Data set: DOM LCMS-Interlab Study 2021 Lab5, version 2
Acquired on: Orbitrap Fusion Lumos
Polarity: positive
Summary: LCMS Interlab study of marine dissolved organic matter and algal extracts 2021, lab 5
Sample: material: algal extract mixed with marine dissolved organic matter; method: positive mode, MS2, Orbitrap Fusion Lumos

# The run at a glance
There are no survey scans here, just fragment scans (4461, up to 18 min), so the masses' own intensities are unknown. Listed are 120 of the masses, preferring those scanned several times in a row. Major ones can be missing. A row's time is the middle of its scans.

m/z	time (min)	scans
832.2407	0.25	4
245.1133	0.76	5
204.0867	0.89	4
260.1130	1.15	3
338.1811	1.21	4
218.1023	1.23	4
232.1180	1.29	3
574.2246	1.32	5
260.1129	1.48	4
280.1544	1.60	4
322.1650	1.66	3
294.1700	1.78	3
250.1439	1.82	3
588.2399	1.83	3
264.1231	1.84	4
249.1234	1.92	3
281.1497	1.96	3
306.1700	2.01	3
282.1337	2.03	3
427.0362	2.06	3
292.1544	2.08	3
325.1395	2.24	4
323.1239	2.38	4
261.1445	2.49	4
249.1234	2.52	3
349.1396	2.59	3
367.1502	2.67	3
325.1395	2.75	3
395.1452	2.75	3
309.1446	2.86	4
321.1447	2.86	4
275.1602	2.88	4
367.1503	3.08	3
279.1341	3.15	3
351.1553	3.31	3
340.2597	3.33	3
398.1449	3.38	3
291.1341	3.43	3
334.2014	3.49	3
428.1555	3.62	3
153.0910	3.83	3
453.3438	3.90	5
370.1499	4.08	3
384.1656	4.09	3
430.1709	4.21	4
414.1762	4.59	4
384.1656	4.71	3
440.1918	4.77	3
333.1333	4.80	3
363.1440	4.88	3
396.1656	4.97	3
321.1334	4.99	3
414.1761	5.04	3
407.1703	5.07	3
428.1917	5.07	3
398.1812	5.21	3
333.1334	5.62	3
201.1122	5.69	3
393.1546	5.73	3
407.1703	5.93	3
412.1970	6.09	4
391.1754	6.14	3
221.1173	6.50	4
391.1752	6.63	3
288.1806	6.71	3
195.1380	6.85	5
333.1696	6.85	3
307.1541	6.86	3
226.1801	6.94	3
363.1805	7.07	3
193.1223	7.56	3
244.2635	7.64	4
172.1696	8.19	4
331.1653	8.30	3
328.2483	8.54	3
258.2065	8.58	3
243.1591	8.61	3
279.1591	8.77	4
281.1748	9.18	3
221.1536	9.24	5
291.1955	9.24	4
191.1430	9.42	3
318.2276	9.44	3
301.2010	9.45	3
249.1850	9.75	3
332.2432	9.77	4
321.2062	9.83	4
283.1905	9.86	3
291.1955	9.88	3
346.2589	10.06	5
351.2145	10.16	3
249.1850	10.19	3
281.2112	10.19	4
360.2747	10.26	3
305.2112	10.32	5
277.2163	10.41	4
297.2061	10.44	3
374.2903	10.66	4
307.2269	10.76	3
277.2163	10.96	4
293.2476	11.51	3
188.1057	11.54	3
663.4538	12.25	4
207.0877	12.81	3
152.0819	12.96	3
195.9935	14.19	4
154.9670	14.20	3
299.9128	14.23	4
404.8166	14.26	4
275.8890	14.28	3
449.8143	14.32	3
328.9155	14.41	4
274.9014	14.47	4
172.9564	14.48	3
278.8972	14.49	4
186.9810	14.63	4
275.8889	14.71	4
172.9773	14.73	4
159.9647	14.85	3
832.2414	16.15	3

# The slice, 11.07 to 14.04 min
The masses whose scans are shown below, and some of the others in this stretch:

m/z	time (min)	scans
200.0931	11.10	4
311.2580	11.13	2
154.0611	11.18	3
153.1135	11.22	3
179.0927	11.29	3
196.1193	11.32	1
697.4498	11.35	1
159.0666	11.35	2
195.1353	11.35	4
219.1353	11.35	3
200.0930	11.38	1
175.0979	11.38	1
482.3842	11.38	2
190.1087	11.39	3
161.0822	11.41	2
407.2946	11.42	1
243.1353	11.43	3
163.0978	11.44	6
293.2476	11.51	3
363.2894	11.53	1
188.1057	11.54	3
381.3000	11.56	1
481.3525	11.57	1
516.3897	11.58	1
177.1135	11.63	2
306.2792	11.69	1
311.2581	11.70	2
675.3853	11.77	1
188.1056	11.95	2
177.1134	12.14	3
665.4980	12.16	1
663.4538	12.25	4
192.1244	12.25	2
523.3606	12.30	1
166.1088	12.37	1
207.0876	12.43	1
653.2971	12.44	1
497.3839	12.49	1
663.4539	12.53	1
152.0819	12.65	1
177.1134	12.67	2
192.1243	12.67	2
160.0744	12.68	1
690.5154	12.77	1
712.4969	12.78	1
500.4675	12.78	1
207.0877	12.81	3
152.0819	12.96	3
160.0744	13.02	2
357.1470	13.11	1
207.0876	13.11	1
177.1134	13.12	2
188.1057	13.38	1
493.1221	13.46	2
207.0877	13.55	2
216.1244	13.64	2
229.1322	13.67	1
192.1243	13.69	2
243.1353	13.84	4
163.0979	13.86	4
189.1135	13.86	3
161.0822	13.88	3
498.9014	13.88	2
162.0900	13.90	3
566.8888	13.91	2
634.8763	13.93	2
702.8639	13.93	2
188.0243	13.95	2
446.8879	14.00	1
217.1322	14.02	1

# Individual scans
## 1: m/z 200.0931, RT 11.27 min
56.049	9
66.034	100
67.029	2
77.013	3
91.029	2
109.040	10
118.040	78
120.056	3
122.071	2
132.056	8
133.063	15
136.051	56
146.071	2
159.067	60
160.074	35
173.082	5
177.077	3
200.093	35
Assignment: Ion formula C10H10N5+; adduct and structure open. Confidence 1.00.
Annotated peaks:
m/z 200.093 C10H10N5+ (precursor)
m/z 173.082 C9H9N4+
m/z 160.074 C8H8N4+•
m/z 159.067 C8H7N4+
m/z 133.063 C7H7N3+•
m/z 132.056 C7H6N3+
m/z 118.040 C6H4N3+
m/z 66.034 C4H4N+
m/z 56.049 C3H6N+

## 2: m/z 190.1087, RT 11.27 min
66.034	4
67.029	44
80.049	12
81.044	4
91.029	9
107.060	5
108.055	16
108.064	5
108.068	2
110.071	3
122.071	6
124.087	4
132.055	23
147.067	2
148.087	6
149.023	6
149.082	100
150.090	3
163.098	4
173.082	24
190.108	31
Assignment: Ion formula C9H12N5+; adduct and structure open. Confidence 0.99.
Annotated peaks:
m/z 190.108 C9H12N5+ (precursor)
m/z 173.082 C9H9N4+
m/z 149.082 C7H9N4+
m/z 148.087 C8H10N3+
m/z 132.055 C7H6N3+
m/z 124.087 C6H10N3+
m/z 122.071 C6H8N3+
m/z 108.055 C5H6N3+
m/z 107.060 C6H7N2+
m/z 91.029 C5H3N2+
m/z 80.049 C5H6N+
m/z 67.029 C3H3N2+

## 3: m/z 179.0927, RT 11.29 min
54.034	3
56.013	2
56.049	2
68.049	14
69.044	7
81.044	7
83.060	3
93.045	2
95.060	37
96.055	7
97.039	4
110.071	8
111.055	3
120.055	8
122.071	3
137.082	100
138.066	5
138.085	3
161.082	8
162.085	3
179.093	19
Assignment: Ion formula C8H11N4O+; adduct and structure open. Confidence 1.00.
Annotated peaks:
m/z 179.093 C8H11N4O+ (precursor)
m/z 161.082 C8H9N4+
m/z 138.066 C6H8N3O+
m/z 137.082 C6H9N4+
m/z 120.055 C6H6N3+
m/z 110.071 C5H8N3+
m/z 97.039 C4H5N2O+
m/z 96.055 C4H6N3+
m/z 95.060 C5H7N2+
m/z 81.044 C4H5N2+
m/z 69.044 C3H5N2+
m/z 68.049 C4H6N+

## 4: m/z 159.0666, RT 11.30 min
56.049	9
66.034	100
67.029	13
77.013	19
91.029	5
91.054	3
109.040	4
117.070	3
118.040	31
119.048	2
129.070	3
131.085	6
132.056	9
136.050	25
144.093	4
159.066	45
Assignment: Ion formula C8H7N4+; adduct and structure open. Confidence 0.94.
Annotated peaks:
m/z 159.066 C8H7N4+ (precursor)
m/z 132.056 C7H6N3+
m/z 118.040 C6H4N3+
m/z 91.029 C5H3N2+
m/z 77.013 C4HN2+
m/z 67.029 C3H3N2+
m/z 66.034 C4H4N+

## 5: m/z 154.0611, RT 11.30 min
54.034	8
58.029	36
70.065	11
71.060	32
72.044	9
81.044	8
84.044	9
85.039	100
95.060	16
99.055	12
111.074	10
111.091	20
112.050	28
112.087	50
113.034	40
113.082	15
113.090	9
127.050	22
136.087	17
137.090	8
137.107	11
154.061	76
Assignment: Ion formula C6H8N3O2+; adduct and structure open. Confidence 0.98.
Annotated peaks:
m/z 154.061 C6H8N3O2+ (precursor)
m/z 127.050 C5H7N2O2+
m/z 113.034 C4H5N2O2+
m/z 112.050 C4H6N3O+
m/z 99.055 C4H7N2O+
m/z 95.060 C5H7N2+
m/z 85.039 C3H5N2O+
m/z 84.044 C4H6NO+
m/z 81.044 C4H5N2+
m/z 72.044 C3H6NO+
m/z 71.060 C3H7N2+
m/z 70.065 C4H8N+
m/z 58.029 C2H4NO+
m/z 54.034 C3H4N+

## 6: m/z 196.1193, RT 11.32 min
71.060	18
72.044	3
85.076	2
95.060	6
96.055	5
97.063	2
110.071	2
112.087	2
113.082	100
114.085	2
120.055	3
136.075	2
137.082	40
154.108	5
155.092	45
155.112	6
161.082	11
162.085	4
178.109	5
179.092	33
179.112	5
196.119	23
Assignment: Ion formula C8H14N5O+; adduct and structure open. Confidence 0.99.
Annotated peaks:
m/z 196.119 C8H14N5O+ (precursor)
m/z 179.092 C8H11N4O+
m/z 178.109 C8H12N5+
m/z 161.082 C8H9N4+
m/z 155.092 C6H11N4O+
m/z 154.108 C6H12N5+
m/z 137.082 C6H9N4+
m/z 113.082 C4H9N4+
m/z 96.055 C4H6N3+
m/z 95.060 C5H7N2+
m/z 71.060 C3H7N2+

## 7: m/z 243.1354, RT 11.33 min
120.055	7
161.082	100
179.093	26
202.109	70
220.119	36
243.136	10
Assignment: Ion formula C12H15N6+; adduct and structure open. This ion alone may not settle the call. Confidence 0.98.
Annotated peaks:
m/z 243.136 C12H15N6+ (precursor)
m/z 202.109 C10H12N5+
m/z 161.082 C8H9N4+
m/z 120.055 C6H6N3+

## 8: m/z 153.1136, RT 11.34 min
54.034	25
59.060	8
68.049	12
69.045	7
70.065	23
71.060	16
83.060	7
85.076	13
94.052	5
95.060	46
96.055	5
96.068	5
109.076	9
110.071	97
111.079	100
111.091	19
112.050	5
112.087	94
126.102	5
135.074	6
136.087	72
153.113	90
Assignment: Ion formula C7H13N4+; adduct and structure open. Confidence 1.00.
Annotated peaks:
m/z 153.113 C7H13N4+ (precursor)
m/z 136.087 C7H10N3+
m/z 126.102 C6H12N3+
m/z 112.087 C5H10N3+
m/z 111.091 C6H11N2+
m/z 110.071 C5H8N3+
m/z 109.076 C6H9N2+
m/z 96.055 C4H6N3+
m/z 95.060 C5H7N2+
m/z 85.076 C4H9N2+
m/z 83.060 C4H7N2+
m/z 71.060 C3H7N2+
m/z 70.065 C4H8N+
m/z 69.045 C3H5N2+
m/z 68.049 C4H6N+
m/z 59.060 C2H7N2+
m/z 54.034 C3H4N+

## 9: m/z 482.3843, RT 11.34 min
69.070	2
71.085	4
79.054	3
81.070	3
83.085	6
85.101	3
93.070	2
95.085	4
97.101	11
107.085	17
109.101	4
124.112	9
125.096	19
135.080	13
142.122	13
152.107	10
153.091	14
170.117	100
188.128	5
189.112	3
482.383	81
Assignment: Ion formula C28H52NO5+; adduct and structure open. This ion alone may not settle the call. Confidence 0.93.
Annotated peaks:
m/z 482.383 C28H52NO5+ (precursor)
m/z 188.128 C9H18NO3+
m/z 170.117 C9H16NO2+
m/z 153.091 C9H13O2+
m/z 152.107 C9H14NO+
m/z 142.122 C8H16NO+
m/z 135.080 C9H11O+
m/z 125.096 C8H13O+
m/z 124.112 C8H14N+
m/z 109.101 C8H13+
m/z 107.085 C8H11+
m/z 97.101 C7H13+
m/z 95.085 C7H11+
m/z 83.085 C6H11+

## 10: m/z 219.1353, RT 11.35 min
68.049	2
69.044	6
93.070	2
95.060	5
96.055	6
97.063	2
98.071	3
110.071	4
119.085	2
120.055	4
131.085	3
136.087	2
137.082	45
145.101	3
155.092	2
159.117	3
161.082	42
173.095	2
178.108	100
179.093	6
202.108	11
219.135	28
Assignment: Ion formula C10H15N6+; adduct and structure open. Confidence 1.00.
Annotated peaks:
m/z 219.135 C10H15N6+ (precursor)
m/z 202.108 C10H12N5+
m/z 178.108 C8H12N5+
m/z 161.082 C8H9N4+
m/z 137.082 C6H9N4+
m/z 110.071 C5H8N3+
m/z 96.055 C4H6N3+
m/z 95.060 C5H7N2+
m/z 69.044 C3H5N2+

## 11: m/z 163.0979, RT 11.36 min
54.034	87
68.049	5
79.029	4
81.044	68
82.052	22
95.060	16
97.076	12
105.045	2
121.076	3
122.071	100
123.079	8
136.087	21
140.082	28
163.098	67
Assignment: Ion formula C8H11N4+; adduct and structure open. Confidence 1.00.
Annotated peaks:
m/z 163.098 C8H11N4+ (precursor)
m/z 136.087 C7H10N3+
m/z 122.071 C6H8N3+
m/z 97.076 C5H9N2+
m/z 95.060 C5H7N2+
m/z 81.044 C4H5N2+
m/z 79.029 C4H3N2+
m/z 68.049 C4H6N+
m/z 54.034 C3H4N+

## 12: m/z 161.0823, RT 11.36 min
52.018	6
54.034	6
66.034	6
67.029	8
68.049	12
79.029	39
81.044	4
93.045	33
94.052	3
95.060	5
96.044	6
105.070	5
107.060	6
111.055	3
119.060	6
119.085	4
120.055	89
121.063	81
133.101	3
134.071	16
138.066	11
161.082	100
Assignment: Ion formula C8H9N4+; adduct and structure open. Confidence 1.00.
Annotated peaks:
m/z 161.082 C8H9N4+ (precursor)
m/z 134.071 C7H8N3+
m/z 121.063 C6H7N3+•
m/z 120.055 C6H6N3+
m/z 119.060 C7H7N2+
m/z 107.060 C6H7N2+
m/z 95.060 C5H7N2+
m/z 93.045 C5H5N2+
m/z 81.044 C4H5N2+
m/z 79.029 C4H3N2+
m/z 68.049 C4H6N+
m/z 67.029 C3H3N2+
m/z 66.034 C4H4N+
m/z 54.034 C3H4N+
m/z 52.018 C3H2N+

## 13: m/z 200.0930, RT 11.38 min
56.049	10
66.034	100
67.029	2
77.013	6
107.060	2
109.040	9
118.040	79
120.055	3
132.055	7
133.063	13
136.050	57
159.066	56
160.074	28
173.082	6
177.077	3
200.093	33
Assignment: Ion formula C10H10N5+; adduct and structure open. Confidence 1.00.
Annotated peaks:
m/z 200.093 C10H10N5+ (precursor)
m/z 173.082 C9H9N4+
m/z 160.074 C8H8N4+•
m/z 159.066 C8H7N4+
m/z 133.063 C7H7N3+•
m/z 132.055 C7H6N3+
m/z 118.040 C6H4N3+
m/z 77.013 C4HN2+
m/z 66.034 C4H4N+
m/z 56.049 C3H6N+

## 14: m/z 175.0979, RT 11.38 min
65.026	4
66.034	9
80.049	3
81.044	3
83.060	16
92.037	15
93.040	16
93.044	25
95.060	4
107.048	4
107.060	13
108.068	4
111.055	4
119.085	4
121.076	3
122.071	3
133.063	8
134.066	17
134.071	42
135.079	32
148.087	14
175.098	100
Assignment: Ion formula C9H11N4+; adduct and structure open. Confidence 0.99.
Annotated peaks:
m/z 175.098 C9H11N4+ (precursor)
m/z 148.087 C8H10N3+
m/z 135.079 C7H9N3+•
m/z 134.071 C7H8N3+
m/z 133.063 C7H7N3+•
m/z 122.071 C6H8N3+
m/z 121.076 C7H9N2+
m/z 107.060 C6H7N2+
m/z 95.060 C5H7N2+
m/z 93.044 C5H5N2+
m/z 92.037 C5H4N2+•
m/z 83.060 C4H7N2+
m/z 81.044 C4H5N2+
m/z 80.049 C5H6N+
m/z 66.034 C4H4N+

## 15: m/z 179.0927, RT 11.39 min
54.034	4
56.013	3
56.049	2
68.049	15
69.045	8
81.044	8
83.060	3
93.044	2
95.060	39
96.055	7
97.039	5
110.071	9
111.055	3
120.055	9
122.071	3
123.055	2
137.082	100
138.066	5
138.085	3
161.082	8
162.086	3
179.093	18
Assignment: Ion formula C8H11N4O+; adduct and structure open. Confidence 1.00.
Annotated peaks:
m/z 179.093 C8H11N4O+ (precursor)
m/z 161.082 C8H9N4+
m/z 138.066 C6H8N3O+
m/z 137.082 C6H9N4+
m/z 120.055 C6H6N3+
m/z 110.071 C5H8N3+
m/z 97.039 C4H5N2O+
m/z 96.055 C4H6N3+
m/z 95.060 C5H7N2+
m/z 81.044 C4H5N2+
m/z 69.045 C3H5N2+
m/z 68.049 C4H6N+

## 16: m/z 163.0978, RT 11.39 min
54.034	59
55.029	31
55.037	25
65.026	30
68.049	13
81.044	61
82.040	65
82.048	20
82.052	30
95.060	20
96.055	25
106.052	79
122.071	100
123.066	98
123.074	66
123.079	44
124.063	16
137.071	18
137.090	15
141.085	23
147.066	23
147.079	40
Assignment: Ion formula C8H11N4+; adduct and structure open. Confidence 0.96.
Annotated peaks:
m/z 147.079 C8H9N3+•
m/z 147.066 C7H7N4+
m/z 123.079 C6H9N3+•
m/z 123.066 C5H7N4+
m/z 122.071 C6H8N3+
m/z 106.052 C6H6N2+•
m/z 96.055 C4H6N3+
m/z 95.060 C5H7N2+
m/z 82.040 C3H4N3+
m/z 81.044 C4H5N2+
m/z 68.049 C4H6N+
m/z 65.026 C4H3N+•
m/z 55.029 C2H3N2+
m/z 54.034 C3H4N+

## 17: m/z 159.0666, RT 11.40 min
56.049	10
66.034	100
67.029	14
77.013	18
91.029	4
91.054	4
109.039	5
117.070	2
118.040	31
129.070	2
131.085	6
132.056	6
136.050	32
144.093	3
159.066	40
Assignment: Ion formula C8H7N4+; adduct and structure open. Confidence 0.94.
Annotated peaks:
m/z 159.066 C8H7N4+ (precursor)
m/z 132.056 C7H6N3+
m/z 118.040 C6H4N3+
m/z 77.013 C4HN2+
m/z 67.029 C3H3N2+
m/z 66.034 C4H4N+

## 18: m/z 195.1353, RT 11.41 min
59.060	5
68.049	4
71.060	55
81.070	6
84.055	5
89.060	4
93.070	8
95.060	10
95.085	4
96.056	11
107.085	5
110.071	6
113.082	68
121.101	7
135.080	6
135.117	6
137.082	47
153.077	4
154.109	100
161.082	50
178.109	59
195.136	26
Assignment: Ion formula C8H15N6+; adduct and structure open. Confidence 0.99.
Annotated peaks:
m/z 195.136 C8H15N6+ (precursor)
m/z 178.109 C8H12N5+
m/z 154.109 C6H12N5+
m/z 137.082 C6H9N4+
m/z 113.082 C4H9N4+
m/z 110.071 C5H8N3+
m/z 96.056 C4H6N3+
m/z 95.060 C5H7N2+
m/z 84.055 C3H6N3+
m/z 71.060 C3H7N2+
m/z 59.060 C2H7N2+

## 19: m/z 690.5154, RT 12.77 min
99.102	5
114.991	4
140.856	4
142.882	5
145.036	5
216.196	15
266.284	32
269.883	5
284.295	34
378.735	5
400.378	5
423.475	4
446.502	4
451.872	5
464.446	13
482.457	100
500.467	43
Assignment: Probably HexCer 31:1;O4, C37H71NO10, as [M+H]+. Confidence 0.77.
Annotated peaks:
m/z 500.467 C30H62NO4+
m/z 482.457 C30H60NO3+
m/z 464.446 C30H58NO2+
m/z 400.378 C24H50NO3+
m/z 284.295 C18H38NO+
m/z 266.284 C18H36N+
m/z 216.196 C12H26NO2+

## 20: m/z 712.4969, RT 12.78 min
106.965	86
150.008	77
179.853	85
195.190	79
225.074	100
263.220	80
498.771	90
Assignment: Comes out with scan 19, and together they fit one molecule, C37H71NO10, as [M+H]+ there and [M+Na]+ here. So this ion is probably C37H71NNaO10+.

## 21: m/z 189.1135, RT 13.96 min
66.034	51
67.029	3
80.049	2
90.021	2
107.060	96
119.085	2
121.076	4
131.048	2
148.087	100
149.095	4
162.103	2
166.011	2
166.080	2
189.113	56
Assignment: Ion formula C10H13N4+; adduct and structure open. Confidence 1.00.
Annotated peaks:
m/z 189.113 C10H13N4+ (precursor)
m/z 148.087 C8H10N3+
m/z 107.060 C6H7N2+
m/z 66.034 C4H4N+

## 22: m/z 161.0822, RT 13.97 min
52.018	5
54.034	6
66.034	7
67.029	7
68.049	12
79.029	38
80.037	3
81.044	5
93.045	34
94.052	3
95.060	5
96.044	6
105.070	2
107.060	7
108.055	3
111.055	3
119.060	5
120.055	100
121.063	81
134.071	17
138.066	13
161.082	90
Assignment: Ion formula C8H9N4+; adduct and structure open. Confidence 1.00.
Annotated peaks:
m/z 161.082 C8H9N4+ (precursor)
m/z 134.071 C7H8N3+
m/z 121.063 C6H7N3+•
m/z 120.055 C6H6N3+
m/z 119.060 C7H7N2+
m/z 107.060 C6H7N2+
m/z 95.060 C5H7N2+
m/z 93.045 C5H5N2+
m/z 81.044 C4H5N2+
m/z 79.029 C4H3N2+
m/z 68.049 C4H6N+
m/z 67.029 C3H3N2+
m/z 66.034 C4H4N+
m/z 54.034 C3H4N+
m/z 52.018 C3H2N+

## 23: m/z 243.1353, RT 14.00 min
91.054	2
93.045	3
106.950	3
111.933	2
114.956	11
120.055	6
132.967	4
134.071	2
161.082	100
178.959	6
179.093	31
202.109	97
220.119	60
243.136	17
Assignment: Ion formula C12H15N6+; adduct and structure open. This ion alone may not settle the call. Confidence 0.98.
Annotated peaks:
m/z 243.136 C12H15N6+ (precursor)
m/z 202.109 C10H12N5+
m/z 161.082 C8H9N4+
m/z 120.055 C6H6N3+

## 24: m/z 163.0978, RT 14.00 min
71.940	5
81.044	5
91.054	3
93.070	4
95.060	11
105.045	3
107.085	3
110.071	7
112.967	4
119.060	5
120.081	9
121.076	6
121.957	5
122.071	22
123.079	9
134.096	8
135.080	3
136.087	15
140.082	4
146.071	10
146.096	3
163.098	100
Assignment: Ion formula C8H11N4+; adduct and structure open. Confidence 1.00.
Annotated peaks:
m/z 163.098 C8H11N4+ (precursor)
m/z 146.071 C8H8N3+
m/z 136.087 C7H10N3+
m/z 123.079 C6H9N3+•
m/z 122.071 C6H8N3+
m/z 121.076 C7H9N2+
m/z 119.060 C7H7N2+
m/z 110.071 C5H8N3+
m/z 105.045 C6H5N2+
m/z 95.060 C5H7N2+
m/z 81.044 C4H5N2+

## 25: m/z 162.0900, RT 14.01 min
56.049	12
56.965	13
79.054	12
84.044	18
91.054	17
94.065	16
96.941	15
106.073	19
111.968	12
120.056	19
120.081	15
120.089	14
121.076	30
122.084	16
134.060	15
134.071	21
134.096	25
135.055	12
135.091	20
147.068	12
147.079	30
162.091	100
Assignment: C10H12NO+; most likely C10H11NO as [M+H]+. No structure assigned.

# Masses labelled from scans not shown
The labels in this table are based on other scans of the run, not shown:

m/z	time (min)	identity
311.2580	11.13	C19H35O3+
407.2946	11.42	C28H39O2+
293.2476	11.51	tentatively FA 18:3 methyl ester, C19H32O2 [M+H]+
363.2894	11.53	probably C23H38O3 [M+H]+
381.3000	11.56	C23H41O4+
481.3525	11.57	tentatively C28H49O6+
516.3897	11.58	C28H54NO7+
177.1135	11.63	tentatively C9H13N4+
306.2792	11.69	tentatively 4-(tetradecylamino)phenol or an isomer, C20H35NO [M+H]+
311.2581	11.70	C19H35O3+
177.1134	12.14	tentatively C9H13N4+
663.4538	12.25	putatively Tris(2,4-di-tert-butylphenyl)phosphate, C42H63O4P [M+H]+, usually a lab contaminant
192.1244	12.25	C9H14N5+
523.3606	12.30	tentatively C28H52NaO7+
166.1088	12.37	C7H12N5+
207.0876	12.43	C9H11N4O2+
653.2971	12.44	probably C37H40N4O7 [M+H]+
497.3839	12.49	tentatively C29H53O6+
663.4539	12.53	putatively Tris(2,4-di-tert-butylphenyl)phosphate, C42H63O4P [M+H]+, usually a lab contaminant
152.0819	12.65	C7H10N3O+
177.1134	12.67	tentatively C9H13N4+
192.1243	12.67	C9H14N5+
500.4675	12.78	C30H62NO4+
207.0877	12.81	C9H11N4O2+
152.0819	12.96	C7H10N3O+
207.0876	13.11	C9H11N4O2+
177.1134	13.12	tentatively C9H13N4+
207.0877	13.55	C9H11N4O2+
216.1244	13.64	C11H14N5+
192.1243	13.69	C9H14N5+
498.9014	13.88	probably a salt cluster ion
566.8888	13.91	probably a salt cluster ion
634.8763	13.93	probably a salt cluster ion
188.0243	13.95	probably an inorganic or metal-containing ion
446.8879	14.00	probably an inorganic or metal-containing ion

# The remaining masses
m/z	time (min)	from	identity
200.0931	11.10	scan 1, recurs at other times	C10H10N5+ (perhaps background, or a peak's tail)
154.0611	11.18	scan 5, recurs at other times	C6H8N3O2+ (perhaps background, or a peak's tail)
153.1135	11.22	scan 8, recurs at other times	C7H13N4+ (perhaps background, or a peak's tail)
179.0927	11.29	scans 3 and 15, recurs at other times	C8H11N4O+ (perhaps background, or a peak's tail)
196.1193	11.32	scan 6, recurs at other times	C8H14N5O+ (perhaps background, or a peak's tail)
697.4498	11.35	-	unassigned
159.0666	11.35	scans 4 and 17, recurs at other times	C8H7N4+ (perhaps background, or a peak's tail)
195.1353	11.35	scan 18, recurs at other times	C8H15N6+ (perhaps background, or a peak's tail)
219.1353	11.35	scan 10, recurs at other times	C10H15N6+ (perhaps background, or a peak's tail)
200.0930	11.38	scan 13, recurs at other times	C10H10N5+ (perhaps background, or a peak's tail)
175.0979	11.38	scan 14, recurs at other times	C9H11N4+ (perhaps background, or a peak's tail)
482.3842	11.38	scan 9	probably C28H52NO5+
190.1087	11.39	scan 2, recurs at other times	C9H12N5+ (perhaps background, or a peak's tail)
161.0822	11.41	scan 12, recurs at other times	C8H9N4+ (perhaps background, or a peak's tail)
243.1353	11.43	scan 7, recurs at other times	probably C12H15N6+ (perhaps background, or a peak's tail)
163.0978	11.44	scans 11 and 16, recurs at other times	C8H11N4+ (perhaps background, or a peak's tail)
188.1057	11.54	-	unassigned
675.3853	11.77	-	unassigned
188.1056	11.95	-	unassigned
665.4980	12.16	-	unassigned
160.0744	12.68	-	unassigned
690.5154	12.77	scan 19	likely HexCer 31:1;O4, C37H71NO10 [M+H]+
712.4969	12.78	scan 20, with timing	probably [M+Na]+ of the molecule that gives 690.5154 (likely HexCer 31:1;O4)
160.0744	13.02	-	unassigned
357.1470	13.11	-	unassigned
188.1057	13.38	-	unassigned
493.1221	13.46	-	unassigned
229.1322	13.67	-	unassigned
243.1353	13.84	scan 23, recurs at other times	probably C12H15N6+ (perhaps background, or a peak's tail)
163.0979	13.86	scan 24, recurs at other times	C8H11N4+ (perhaps background, or a peak's tail)
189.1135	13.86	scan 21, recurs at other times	C10H13N4+ (perhaps background, or a peak's tail)
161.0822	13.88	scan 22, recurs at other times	C8H9N4+ (perhaps background, or a peak's tail)
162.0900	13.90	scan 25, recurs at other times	probably C10H11NO [M+H]+ (perhaps background, or a peak's tail)
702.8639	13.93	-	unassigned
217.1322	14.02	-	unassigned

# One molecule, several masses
- At 12.77 min, 2 masses probably come from one molecule, likely HexCer 31:1;O4 (C37H71NO10): 690.5154 [M+H]+ and 712.4969 [M+Na]+.